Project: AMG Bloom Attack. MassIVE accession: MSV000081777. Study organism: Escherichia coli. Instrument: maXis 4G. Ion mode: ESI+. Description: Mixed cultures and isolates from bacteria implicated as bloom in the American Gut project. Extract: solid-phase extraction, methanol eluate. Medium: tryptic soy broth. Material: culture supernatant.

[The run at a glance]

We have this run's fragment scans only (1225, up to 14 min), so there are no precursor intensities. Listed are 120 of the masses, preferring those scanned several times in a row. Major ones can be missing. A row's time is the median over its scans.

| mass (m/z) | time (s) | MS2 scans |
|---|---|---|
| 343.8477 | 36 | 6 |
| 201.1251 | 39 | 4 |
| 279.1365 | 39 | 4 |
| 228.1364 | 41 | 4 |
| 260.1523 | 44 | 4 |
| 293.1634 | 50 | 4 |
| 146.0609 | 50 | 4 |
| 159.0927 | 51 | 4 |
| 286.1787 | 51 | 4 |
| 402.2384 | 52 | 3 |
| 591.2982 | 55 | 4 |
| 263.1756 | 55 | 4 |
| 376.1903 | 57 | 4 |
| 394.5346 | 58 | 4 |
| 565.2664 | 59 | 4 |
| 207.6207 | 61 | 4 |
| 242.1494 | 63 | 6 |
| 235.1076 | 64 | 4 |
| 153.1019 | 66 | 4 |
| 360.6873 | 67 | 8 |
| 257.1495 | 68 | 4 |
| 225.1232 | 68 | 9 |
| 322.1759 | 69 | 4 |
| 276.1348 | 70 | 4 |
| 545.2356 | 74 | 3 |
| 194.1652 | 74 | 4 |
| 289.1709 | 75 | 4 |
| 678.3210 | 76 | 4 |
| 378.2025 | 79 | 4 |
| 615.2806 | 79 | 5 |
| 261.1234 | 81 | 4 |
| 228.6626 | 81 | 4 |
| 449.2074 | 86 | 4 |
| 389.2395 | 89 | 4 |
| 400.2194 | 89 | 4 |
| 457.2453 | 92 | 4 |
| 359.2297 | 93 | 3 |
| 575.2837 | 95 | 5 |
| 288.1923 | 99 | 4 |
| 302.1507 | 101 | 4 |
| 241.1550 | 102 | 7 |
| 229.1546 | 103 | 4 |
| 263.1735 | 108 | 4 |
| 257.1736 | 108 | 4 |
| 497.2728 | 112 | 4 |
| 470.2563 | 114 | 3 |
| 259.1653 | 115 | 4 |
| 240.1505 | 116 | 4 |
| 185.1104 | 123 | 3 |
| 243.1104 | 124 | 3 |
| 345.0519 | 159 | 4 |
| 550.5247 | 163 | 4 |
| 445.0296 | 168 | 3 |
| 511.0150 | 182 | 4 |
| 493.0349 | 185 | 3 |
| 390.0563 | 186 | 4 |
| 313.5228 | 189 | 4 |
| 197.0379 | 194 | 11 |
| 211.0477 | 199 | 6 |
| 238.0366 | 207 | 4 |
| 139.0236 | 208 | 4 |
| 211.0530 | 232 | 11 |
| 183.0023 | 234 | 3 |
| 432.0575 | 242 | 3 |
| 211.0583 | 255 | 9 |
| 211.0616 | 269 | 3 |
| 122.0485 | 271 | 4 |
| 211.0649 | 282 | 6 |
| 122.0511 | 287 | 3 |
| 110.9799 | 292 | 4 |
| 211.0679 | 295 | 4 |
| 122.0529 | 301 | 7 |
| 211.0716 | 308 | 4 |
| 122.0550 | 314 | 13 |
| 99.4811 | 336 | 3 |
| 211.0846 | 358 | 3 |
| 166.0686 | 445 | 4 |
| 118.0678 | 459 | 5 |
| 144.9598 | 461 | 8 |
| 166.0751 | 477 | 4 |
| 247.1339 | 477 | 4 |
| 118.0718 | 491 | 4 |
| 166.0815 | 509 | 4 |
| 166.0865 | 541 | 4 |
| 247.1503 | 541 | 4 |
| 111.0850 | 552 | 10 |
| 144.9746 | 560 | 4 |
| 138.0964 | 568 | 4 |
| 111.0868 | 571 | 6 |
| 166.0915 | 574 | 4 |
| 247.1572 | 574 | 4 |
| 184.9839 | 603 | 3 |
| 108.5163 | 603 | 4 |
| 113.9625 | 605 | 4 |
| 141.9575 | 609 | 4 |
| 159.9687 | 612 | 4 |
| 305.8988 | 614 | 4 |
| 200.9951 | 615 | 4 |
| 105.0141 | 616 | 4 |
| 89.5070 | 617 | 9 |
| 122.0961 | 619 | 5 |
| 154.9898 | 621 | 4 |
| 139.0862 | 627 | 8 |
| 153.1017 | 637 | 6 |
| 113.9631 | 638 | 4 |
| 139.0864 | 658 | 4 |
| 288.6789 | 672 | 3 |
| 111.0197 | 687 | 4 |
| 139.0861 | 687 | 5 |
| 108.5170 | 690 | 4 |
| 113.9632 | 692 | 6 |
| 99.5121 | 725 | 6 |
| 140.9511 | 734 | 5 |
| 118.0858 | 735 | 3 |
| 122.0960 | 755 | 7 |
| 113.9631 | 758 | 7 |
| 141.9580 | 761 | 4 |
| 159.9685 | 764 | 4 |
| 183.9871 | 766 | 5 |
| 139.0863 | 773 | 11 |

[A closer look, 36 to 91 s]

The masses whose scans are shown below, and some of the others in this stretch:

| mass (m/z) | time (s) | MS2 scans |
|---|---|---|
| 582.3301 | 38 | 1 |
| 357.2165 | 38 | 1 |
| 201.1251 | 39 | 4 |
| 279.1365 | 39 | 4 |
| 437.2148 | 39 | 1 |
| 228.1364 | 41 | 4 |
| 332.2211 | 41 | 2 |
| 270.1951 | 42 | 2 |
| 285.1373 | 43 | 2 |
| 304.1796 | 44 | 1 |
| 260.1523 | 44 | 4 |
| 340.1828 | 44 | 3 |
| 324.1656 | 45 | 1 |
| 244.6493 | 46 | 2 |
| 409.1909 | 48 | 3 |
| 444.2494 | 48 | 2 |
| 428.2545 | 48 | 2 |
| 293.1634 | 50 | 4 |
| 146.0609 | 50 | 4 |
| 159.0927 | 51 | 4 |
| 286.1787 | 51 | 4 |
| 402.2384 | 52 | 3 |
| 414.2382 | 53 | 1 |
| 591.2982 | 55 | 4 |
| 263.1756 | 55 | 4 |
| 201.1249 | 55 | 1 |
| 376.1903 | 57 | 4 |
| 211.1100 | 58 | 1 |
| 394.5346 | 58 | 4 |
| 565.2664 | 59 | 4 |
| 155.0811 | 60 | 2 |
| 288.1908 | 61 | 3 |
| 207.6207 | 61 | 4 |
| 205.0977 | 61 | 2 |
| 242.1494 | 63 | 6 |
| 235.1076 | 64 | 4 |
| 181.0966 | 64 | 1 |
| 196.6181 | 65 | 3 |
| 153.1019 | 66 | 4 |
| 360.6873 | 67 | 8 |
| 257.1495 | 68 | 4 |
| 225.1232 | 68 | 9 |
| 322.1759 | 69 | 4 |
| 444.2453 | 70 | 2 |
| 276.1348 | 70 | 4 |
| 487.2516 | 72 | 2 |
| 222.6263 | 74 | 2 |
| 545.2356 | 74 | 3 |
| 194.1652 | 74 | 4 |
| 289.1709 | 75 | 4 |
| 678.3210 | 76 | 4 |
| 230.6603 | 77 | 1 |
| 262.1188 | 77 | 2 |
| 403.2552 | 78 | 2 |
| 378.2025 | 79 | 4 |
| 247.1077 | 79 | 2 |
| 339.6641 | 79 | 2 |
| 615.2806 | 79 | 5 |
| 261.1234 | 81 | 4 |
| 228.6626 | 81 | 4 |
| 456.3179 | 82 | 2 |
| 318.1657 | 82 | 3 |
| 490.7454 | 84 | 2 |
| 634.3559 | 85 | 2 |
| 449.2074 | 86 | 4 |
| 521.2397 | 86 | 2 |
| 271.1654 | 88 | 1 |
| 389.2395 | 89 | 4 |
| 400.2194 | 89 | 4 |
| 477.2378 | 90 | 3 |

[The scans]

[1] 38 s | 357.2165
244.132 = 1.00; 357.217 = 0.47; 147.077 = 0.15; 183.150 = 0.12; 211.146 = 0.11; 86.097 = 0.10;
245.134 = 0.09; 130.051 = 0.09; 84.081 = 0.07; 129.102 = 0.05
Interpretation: [M+H]+ of C16H28N4O5; a weak lead is Ile-Pro-Gln, CCC(C)C(N)C(=O)N1CCCC1C(=O)NC(CCC(N)=O)C(=O)O or something close to it.
Peaks: 244.132 = C15H18NO2+; 211.146 = C11H19N2O2+; 183.150 = C10H19N2O+; 147.077 = C5H11N2O3+; 130.051 = C5H8NO3+; 129.102 = C6H13N2O+; 86.097 = C5H12N+; 84.081 = C5H10N+
Structure candidates for C16H28N4O5 [M+H]+, most likely first: Ile-Pro-Gln, CCC(C)C(N)C(=O)N1CCCC1C(=O)NC(CCC(N)=O)C(=O)O (26%); Leu-Pro-Gln, CC(C)CC(N)C(=O)N1CCCC1C(=O)NC(CCC(N)=O)C(=O)O (15%); something else (59%)

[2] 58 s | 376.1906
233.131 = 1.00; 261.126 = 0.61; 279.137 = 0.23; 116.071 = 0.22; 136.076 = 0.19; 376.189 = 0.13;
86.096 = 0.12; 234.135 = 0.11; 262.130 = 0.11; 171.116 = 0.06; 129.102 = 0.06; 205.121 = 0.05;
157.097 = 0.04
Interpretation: Likely Pro-Tyr-Pro, O=C(NC(Cc1ccc(O)cc1)C(=O)N1CCCC1C(=O)O)C1CCCN1 or a close isomer (C19H25N3O5, [M+H]+).
Peaks: 376.189 = precursor; 233.131 = C18H17+; 205.121 = C13H17O2+; 171.116 = C13H15+; 157.097 = C7H13N2O2+; 136.076 = C8H10NO+; 129.102 = C6H13N2O+; 116.071 = C5H10NO2+; 86.096 = C5H12N+

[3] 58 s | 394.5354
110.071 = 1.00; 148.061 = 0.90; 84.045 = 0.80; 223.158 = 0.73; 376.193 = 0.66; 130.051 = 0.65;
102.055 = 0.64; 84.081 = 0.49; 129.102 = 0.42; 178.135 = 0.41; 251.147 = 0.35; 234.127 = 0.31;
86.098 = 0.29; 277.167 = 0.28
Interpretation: Small ions: 102.055 C4H8NO2+, 86.098 C5H12N+, 84.081 C5H10N+, 84.045 C4H6NO+.

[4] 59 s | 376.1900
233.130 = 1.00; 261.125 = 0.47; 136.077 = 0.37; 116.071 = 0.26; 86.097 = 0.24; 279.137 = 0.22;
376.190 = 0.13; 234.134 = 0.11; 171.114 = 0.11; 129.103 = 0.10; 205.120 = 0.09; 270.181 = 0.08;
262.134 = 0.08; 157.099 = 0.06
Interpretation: Likely Pro-Tyr-Pro, O=C(NC(Cc1ccc(O)cc1)C(=O)N1CCCC1C(=O)O)C1CCCN1 or a close isomer (C19H25N3O5, [M+H]+).
Peaks: 262.134 = C17H16N3+; 233.130 = C18H17+; 171.114 = C8H15N2O2+; 157.099 = C12H13+; 136.077 = C8H10NO+; 129.103 = C6H13N2O+; 116.071 = C5H10NO2+; 86.097 = C5H12N+

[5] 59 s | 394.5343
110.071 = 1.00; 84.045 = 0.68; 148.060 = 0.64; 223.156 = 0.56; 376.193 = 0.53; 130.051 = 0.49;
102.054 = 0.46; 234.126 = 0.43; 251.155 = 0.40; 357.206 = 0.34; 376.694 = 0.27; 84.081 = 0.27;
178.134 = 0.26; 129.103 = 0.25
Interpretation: Small ions: 102.054 C4H8NO2+, 84.081 C5H10N+, 84.045 C4H6NO+.

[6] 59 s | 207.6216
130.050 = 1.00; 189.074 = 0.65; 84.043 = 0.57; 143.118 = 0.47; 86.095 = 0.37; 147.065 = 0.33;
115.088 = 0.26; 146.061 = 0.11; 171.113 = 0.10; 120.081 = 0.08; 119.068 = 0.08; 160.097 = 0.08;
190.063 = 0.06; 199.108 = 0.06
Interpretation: Not annotated.

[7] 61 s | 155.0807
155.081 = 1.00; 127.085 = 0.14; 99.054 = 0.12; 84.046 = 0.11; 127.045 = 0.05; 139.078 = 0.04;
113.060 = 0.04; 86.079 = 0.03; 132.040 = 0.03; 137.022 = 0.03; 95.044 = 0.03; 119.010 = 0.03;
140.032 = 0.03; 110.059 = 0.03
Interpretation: Composition C7H11N2O2+; not identified further. A better scan would help confirm this.

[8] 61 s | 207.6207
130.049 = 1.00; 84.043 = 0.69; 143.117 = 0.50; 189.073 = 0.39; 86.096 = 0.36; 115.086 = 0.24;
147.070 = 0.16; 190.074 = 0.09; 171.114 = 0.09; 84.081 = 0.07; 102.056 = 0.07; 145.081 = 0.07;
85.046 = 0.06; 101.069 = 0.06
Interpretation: Unknown.

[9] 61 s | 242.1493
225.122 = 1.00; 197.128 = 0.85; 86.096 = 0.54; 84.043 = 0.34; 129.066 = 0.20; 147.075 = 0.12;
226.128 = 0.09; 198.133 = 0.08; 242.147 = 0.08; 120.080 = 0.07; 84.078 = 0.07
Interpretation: [M+H]+ of C11H19N3O3; a weak lead is CC(C)CC1NC(=O)C(CCC(N)=O)NC1=O or something close to it.
Peaks: 242.147 = precursor; 225.122 = C11H17N2O3+; 197.128 = C10H17N2O2+; 147.075 = C5H11N2O3+; 129.066 = C5H9N2O2+; 120.080 = C8H10N+; 86.096 = C5H12N+; 84.043 = C4H6NO+

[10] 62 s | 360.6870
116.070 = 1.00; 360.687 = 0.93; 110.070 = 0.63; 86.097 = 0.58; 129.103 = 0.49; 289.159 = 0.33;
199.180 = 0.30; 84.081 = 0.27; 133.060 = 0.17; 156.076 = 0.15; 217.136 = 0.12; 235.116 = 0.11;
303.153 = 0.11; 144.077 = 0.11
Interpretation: Small ions: 116.070 C5H10NO2+, 86.097 C5H12N+, 84.081 C5H10N+.

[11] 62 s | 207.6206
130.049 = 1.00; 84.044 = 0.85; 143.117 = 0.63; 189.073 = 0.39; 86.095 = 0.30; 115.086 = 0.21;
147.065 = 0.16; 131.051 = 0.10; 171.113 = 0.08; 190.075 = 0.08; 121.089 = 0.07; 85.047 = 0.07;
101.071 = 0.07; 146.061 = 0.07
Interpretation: No confident match or formula.

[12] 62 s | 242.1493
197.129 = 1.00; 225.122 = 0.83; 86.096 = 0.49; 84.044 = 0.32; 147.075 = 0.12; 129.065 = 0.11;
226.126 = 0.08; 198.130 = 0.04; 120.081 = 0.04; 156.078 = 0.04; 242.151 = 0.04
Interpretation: [M+H]+ of C11H19N3O3; a weak lead is CC(C)CC1NC(=O)C(CCC(N)=O)NC1=O or something close to it. Likely class: Carboxylic acids and derivatives.
Peaks: 242.151 = precursor; 225.122 = C11H17N2O3+; 197.129 = C10H17N2O2+; 147.075 = C5H11N2O3+; 129.065 = C5H9N2O2+; 120.081 = C8H10N+; 86.096 = C5H12N+; 84.044 = C4H6NO+

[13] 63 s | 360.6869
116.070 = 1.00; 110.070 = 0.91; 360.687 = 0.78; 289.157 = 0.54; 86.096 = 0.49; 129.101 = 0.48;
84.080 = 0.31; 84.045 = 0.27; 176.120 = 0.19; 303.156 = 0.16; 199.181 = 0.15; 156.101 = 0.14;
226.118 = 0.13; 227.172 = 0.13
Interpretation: Small ions: 116.070 C5H10NO2+, 86.096 C5H12N+, 84.080 C5H10N+, 84.045 C4H6NO+.

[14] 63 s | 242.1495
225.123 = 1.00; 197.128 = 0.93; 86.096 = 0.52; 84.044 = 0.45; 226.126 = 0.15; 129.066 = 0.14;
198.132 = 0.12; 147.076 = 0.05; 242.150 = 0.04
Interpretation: [M+H]+ of C11H19N3O3; a weak lead is CC(C)CC1NC(=O)C(CCC(N)=O)NC1=O or something close to it. Likely class: Carboxylic acids and derivatives.
Peaks: 242.150 = precursor; 225.123 = C11H17N2O3+; 197.128 = C10H17N2O2+; 147.076 = C5H11N2O3+; 129.066 = C5H9N2O2+; 86.096 = C5H12N+; 84.044 = C4H6NO+

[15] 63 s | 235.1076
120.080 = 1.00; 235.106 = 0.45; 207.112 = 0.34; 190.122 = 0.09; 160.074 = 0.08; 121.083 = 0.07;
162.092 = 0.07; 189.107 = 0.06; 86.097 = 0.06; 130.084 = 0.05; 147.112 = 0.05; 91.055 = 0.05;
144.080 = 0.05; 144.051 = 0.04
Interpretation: Likely CYCLO(-PHE-SER), O=C1NC(Cc2ccccc2)C(=O)NC1CO or a close isomer (C12H14N2O3, [M+H]+). Likely class: Carboxylic acids and derivatives.
Peaks: 235.106 = precursor; 207.112 = C11H15N2O2+; 162.092 = C10H12NO+; 160.074 = C10H10NO+; 144.080 = C10H10N+; 120.080 = C8H10N+; 91.055 = C7H7+

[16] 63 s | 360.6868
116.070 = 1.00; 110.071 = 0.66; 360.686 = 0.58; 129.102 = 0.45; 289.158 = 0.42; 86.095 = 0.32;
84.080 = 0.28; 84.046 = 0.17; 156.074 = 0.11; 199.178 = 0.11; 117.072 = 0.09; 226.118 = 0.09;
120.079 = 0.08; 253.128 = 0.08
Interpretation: Small ions: 116.070 C5H10NO2+, 86.095 C5H12N+, 84.080 C5H10N+.

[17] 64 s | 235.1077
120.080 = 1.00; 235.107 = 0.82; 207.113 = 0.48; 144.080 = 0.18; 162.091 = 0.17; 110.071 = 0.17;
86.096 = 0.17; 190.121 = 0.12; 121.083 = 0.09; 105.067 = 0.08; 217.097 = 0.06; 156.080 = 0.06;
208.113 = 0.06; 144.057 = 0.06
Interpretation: Likely CYCLO(-PHE-SER), O=C1NC(Cc2ccccc2)C(=O)NC1CO or a close isomer (C12H14N2O3, [M+H]+). Likely class: Carboxylic acids and derivatives.
Peaks: 235.107 = precursor; 217.097 = C12H13N2O2+; 207.113 = C11H15N2O2+; 162.091 = C10H12NO+; 156.080 = C11H10N+; 144.080 = C10H10N+; 120.080 = C8H10N+; 105.067 = C3H9N2O2+

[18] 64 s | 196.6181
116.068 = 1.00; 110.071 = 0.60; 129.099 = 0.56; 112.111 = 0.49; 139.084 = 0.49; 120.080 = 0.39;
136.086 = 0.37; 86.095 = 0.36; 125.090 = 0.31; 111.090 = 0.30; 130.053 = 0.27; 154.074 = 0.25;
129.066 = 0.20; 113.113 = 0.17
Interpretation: No annotation.

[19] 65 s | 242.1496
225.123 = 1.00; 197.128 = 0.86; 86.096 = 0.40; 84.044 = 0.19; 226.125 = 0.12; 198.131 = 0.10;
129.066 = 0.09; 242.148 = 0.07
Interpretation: [M+H]+ of C11H19N3O3; a weak lead is CC(C)CC1NC(=O)C(CCC(N)=O)NC1=O or something close to it. Likely class: Carboxylic acids and derivatives.
Peaks: 242.148 = precursor; 225.123 = C11H17N2O3+; 197.128 = C10H17N2O2+; 129.066 = C5H9N2O2+; 86.096 = C5H12N+; 84.044 = C4H6NO+

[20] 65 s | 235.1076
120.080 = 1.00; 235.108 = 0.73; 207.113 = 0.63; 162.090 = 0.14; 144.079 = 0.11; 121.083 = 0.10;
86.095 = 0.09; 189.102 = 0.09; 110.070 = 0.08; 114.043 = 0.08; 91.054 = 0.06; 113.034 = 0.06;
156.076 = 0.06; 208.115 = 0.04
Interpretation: Likely CYCLO(-PHE-SER), O=C1NC(Cc2ccccc2)C(=O)NC1CO or a close isomer (C12H14N2O3, [M+H]+). Likely class: Carboxylic acids and derivatives.
Peaks: 235.108 = precursor; 207.113 = C11H15N2O2+; 189.102 = C11H13N2O+; 162.090 = C10H12NO+; 144.079 = C10H10N+; 120.080 = C8H10N+; 113.034 = C4H5N2O2+; 91.054 = C7H7+

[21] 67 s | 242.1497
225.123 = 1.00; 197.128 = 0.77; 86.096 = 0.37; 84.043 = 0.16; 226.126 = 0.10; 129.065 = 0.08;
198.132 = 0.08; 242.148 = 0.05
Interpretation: [M+H]+ of C11H19N3O3; a weak lead is CC(C)CC1NC(=O)C(CCC(N)=O)NC1=O or something close to it.
Peaks: 242.148 = precursor; 225.123 = C11H17N2O3+; 197.128 = C10H17N2O2+; 129.065 = C5H9N2O2+; 86.096 = C5H12N+; 84.043 = C4H6NO+

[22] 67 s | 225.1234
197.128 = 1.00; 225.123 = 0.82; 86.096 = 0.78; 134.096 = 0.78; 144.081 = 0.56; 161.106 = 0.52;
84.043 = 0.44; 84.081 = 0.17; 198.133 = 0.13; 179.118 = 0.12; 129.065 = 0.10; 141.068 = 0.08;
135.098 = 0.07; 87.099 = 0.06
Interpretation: C11H17N2O3+; most likely C11H16N2O3 as [M+H]+. No structure assigned.
Peaks: 225.123 = precursor; 197.128 = C10H17N2O2+; 179.118 = C10H15N2O+; 161.106 = C10H13N2+; 144.081 = C10H10N+; 134.096 = C9H12N+; 129.065 = C5H9N2O2+; 86.096 = C5H12N+; 84.081 = C5H10N+; 84.043 = C4H6NO+
Structure candidates for C11H18N2O4 [M+H-H2O]+, most likely first: Pyroglutamylleucine, CC(C)CC(NC(=O)C1CCC(=O)N1)C(=O)O (17%); CC(C)CC1NC(=O)C(CCC(=O)O)NC1=O (6%); 3-(5-butan-2-yl-3,6-dioxopiperazin-2-yl)propanoic acid, CCC(C)C1NC(=O)C(CCC(=O)O)NC1=O (4%); something else (73%)

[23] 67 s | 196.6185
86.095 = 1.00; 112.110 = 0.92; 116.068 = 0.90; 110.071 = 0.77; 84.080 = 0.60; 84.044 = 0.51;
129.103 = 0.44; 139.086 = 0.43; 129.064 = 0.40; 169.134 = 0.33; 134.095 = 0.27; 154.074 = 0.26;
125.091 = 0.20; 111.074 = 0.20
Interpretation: No annotation.

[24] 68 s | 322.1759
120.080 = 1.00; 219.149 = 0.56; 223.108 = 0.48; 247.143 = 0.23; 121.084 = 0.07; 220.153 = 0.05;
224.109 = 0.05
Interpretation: Likely Val-Phe-Gly, CC(C)C(N)C(=O)NC(Cc1ccccc1)C(=O)NCC(=O)O or a close isomer (C16H23N3O4, [M+H]+). Likely class: Polypeptides.
Peaks: 247.143 = C14H19N2O2+; 223.108 = C11H15N2O3+; 219.149 = C13H19N2O+; 120.080 = C8H10N+

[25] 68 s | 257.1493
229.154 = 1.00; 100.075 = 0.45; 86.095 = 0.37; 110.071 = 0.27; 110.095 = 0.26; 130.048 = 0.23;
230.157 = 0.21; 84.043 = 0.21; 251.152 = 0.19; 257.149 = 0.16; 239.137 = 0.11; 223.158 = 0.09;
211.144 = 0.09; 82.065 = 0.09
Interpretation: Best ion formula, uncertain: C12H21N2O4+.
Peaks: 257.149 = precursor; 239.137 = C12H19N2O3+; 229.154 = C11H21N2O3+; 211.144 = C11H19N2O2+; 130.048 = C5H8NO3+; 110.095 = C7H12N+; 100.075 = C5H10NO+; 86.095 = C5H12N+; 84.043 = C4H6NO+; 82.065 = C5H8N+

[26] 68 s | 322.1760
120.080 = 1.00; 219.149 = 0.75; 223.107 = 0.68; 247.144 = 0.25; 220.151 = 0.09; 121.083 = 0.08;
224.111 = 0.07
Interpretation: Likely Val-Phe-Gly, CC(C)C(N)C(=O)NC(Cc1ccccc1)C(=O)NCC(=O)O or a close isomer (C16H23N3O4, [M+H]+).
Peaks: 247.144 = C14H19N2O2+; 223.107 = C11H15N2O3+; 219.149 = C13H19N2O+; 120.080 = C8H10N+

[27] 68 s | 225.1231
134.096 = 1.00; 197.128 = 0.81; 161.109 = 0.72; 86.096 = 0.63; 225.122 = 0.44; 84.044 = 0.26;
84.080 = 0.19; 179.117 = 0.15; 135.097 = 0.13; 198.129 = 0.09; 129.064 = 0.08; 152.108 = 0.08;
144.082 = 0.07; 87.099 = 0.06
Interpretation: C11H17N2O3+; most likely C11H16N2O3 as [M+H]+. No structure assigned.
Peaks: 225.122 = precursor; 197.128 = C10H17N2O2+; 179.117 = C10H15N2O+; 152.108 = C9H14NO+; 144.082 = C10H10N+; 134.096 = C9H12N+; 86.096 = C5H12N+; 84.080 = C5H10N+; 84.044 = C4H6NO+

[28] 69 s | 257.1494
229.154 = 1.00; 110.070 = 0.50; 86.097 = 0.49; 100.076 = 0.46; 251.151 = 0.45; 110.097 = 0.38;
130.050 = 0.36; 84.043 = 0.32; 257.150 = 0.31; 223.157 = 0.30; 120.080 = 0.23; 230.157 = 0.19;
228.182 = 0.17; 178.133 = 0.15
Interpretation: C12H21N2O4+; most likely C12H20N2O4 as [M+H]+. No structure assigned. A better scan would help confirm this.
Peaks: 257.150 = precursor; 229.154 = C11H21N2O3+; 130.050 = C5H8NO3+; 120.080 = C8H10N+; 110.097 = C7H12N+; 100.076 = C5H10NO+; 86.097 = C5H12N+; 84.043 = C4H6NO+

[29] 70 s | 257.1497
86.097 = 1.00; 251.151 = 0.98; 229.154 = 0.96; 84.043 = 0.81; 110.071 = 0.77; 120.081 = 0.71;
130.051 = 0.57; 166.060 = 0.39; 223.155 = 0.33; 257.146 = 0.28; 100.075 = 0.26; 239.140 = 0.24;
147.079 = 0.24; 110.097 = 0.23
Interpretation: C12H21N2O4+; most likely C12H20N2O4 as [M+H]+. No structure assigned. A better scan would help confirm this.
Peaks: 257.146 = precursor; 239.140 = C12H19N2O3+; 229.154 = C11H21N2O3+; 147.079 = C10H11O+; 130.051 = C5H8NO3+; 120.081 = C8H10N+; 110.097 = C7H12N+; 100.075 = C5H10NO+; 86.097 = C5H12N+; 84.043 = C4H6NO+

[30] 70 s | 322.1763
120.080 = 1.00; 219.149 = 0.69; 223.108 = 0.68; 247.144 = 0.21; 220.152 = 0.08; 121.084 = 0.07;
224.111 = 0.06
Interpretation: Likely Val-Phe-Gly, CC(C)C(N)C(=O)NC(Cc1ccccc1)C(=O)NCC(=O)O or a close isomer (C16H23N3O4, [M+H]+). Likely class: Polypeptides.
Peaks: 247.144 = C14H19N2O2+; 223.108 = C11H15N2O3+; 219.149 = C13H19N2O+; 120.080 = C8H10N+

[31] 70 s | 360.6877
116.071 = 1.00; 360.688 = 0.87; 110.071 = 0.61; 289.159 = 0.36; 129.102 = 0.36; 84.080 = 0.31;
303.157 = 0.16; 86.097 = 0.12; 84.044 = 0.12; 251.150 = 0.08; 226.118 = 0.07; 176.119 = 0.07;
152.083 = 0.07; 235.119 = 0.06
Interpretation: Small ions: 116.071 C5H10NO2+, 86.097 C5H12N+, 84.080 C5H10N+, 84.044 C4H6NO+.

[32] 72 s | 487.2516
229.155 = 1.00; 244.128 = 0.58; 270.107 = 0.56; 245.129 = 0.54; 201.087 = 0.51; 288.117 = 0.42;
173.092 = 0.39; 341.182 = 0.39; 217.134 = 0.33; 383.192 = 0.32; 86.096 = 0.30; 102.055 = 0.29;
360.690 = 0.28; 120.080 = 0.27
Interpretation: The ion at 244.128 would be the monomer if this is a proton-bound dimer. Small ions: 102.055 C4H8NO2+, 86.096 C5H12N+.

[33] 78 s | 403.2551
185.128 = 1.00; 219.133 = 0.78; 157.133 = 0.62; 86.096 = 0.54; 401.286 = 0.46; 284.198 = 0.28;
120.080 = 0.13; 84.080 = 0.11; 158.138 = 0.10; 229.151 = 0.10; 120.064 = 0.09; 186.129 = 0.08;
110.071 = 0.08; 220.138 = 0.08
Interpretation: C18H35N4O6+; most likely C18H34N4O6 as [M+H]+. No structure assigned. Likely class: Polypeptides.
Peaks: 284.198 = C14H26N3O3+; 219.133 = C9H19N2O4+; 185.128 = C9H17N2O2+; 157.133 = C8H17N2O+; 120.080 = C8H10N+; 120.064 = C4H10NO3+; 110.071 = C5H8N3+; 86.096 = C5H12N+; 84.080 = C5H10N+

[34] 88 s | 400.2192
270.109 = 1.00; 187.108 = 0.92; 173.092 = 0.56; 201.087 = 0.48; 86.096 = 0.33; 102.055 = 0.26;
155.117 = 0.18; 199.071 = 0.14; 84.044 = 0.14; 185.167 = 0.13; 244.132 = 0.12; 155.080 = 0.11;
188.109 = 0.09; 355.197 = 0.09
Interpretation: C17H30N5O6+; most likely C17H29N5O6 as [M+H]+. No structure assigned.
Peaks: 355.197 = C16H27N4O5+; 244.132 = C15H18NO2+; 201.087 = C8H13N2O4+; 199.071 = C8H11N2O4+; 187.108 = C8H15N2O3+; 173.092 = C7H13N2O3+; 155.117 = C8H15N2O+; 155.080 = C7H11N2O2+; 102.055 = C4H8NO2+; 86.096 = C5H12N+; 84.044 = C4H6NO+

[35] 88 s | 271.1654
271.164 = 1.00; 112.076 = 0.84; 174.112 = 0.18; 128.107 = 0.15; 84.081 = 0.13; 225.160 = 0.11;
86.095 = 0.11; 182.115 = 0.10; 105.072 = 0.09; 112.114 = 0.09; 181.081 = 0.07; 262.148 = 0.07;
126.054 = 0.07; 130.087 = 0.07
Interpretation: C13H23N2O4+; most likely C13H22N2O4 as [M+H]+. No structure assigned. Likely class: Carboxylic acids and derivatives. A better scan would help confirm this.
Peaks: 271.164 = precursor; 225.160 = C12H21N2O2+; 174.112 = C8H16NO3+; 130.087 = C6H12NO2+; 128.107 = C7H14NO+; 126.054 = C6H8NO2+; 112.076 = C6H10NO+; 86.095 = C5H12N+; 84.081 = C5H10N+

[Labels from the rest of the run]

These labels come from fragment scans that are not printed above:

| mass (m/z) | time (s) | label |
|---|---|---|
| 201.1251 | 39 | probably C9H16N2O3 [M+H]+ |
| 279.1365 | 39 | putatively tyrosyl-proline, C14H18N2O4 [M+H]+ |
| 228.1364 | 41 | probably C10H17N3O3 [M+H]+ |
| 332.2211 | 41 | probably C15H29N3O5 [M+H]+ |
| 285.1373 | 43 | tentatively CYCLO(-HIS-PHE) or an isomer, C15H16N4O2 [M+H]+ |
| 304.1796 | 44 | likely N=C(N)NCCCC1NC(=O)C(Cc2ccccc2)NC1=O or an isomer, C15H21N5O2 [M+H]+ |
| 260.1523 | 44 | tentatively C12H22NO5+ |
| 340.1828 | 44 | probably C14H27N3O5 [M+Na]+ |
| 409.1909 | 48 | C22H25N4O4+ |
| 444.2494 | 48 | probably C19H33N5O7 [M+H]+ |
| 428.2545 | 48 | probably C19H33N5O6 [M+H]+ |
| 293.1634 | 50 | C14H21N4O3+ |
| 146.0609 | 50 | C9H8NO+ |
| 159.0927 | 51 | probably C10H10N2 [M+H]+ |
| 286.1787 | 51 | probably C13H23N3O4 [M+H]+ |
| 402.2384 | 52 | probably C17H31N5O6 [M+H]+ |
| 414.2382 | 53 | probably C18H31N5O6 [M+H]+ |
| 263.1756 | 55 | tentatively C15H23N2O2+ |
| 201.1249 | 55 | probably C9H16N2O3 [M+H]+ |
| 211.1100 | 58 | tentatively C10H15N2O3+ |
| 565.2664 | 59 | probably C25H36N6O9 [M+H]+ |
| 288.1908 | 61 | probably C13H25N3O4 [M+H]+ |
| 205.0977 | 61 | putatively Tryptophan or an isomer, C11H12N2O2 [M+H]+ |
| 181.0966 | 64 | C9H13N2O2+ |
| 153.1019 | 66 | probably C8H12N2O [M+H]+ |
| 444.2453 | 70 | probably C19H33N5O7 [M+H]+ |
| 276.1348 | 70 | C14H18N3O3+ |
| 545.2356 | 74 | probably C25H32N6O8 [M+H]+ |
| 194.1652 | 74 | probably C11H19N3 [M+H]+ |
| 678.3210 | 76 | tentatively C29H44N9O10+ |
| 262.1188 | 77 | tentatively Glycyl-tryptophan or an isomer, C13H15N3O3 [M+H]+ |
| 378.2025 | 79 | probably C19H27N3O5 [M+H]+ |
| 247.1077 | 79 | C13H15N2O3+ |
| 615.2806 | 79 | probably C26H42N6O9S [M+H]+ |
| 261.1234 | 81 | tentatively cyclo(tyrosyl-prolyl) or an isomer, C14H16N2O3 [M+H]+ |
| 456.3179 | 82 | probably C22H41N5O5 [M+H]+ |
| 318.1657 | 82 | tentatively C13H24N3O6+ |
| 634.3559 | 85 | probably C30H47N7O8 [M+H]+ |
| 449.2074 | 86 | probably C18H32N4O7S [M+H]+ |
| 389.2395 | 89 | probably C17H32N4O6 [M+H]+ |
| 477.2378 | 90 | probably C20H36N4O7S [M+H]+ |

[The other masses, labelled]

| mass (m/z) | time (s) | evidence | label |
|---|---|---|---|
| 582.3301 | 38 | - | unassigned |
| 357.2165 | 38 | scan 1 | tentatively Ile-Pro-Gln or an isomer, C16H28N4O5 [M+H]+ |
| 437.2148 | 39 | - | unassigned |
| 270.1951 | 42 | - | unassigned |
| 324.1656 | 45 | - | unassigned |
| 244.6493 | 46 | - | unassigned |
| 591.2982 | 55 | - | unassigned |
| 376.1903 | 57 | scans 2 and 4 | likely Pro-Tyr-Pro or an isomer, C19H25N3O5 [M+H]+ |
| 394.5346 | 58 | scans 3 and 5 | unassigned |
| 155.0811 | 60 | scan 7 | probably C7H11N2O2+ |
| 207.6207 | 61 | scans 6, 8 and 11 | unassigned |
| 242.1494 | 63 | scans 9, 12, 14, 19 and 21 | tentatively CC(C)CC1NC(=O)C(CCC(N)=O)NC1=O or an isomer, C11H19N3O3 [M+H]+ |
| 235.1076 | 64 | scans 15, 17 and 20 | likely CYCLO(-PHE-SER) or an isomer, C12H14N2O3 [M+H]+ |
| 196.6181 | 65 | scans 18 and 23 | unassigned |
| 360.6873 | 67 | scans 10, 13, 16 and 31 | unassigned |
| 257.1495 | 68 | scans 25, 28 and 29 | probably C12H20N2O4 [M+H]+ |
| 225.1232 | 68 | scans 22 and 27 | probably C11H16N2O3 [M+H]+ |
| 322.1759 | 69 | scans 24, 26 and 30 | likely Val-Phe-Gly or an isomer, C16H23N3O4 [M+H]+ |
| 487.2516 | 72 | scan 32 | unassigned |
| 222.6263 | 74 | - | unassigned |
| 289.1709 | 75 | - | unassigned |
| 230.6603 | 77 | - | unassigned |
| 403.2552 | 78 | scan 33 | probably C18H34N4O6 [M+H]+ |
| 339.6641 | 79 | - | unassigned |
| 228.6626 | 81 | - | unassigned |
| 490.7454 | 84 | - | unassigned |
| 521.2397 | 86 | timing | probably [2M+H]+ of the molecule that gives 261.1234 (tentatively cyclo(tyrosyl-prolyl) or an isomer) |
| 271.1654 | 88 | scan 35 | probably C13H22N2O4 [M+H]+ |
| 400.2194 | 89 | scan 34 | probably C17H29N5O6 [M+H]+ |

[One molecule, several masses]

- At 81 s, 2 masses probably come from one molecule, tentatively cyclo(tyrosyl-prolyl) or an isomer (C14H16N2O3): 261.1234 [M+H]+ and 521.2397 [2M+H]+.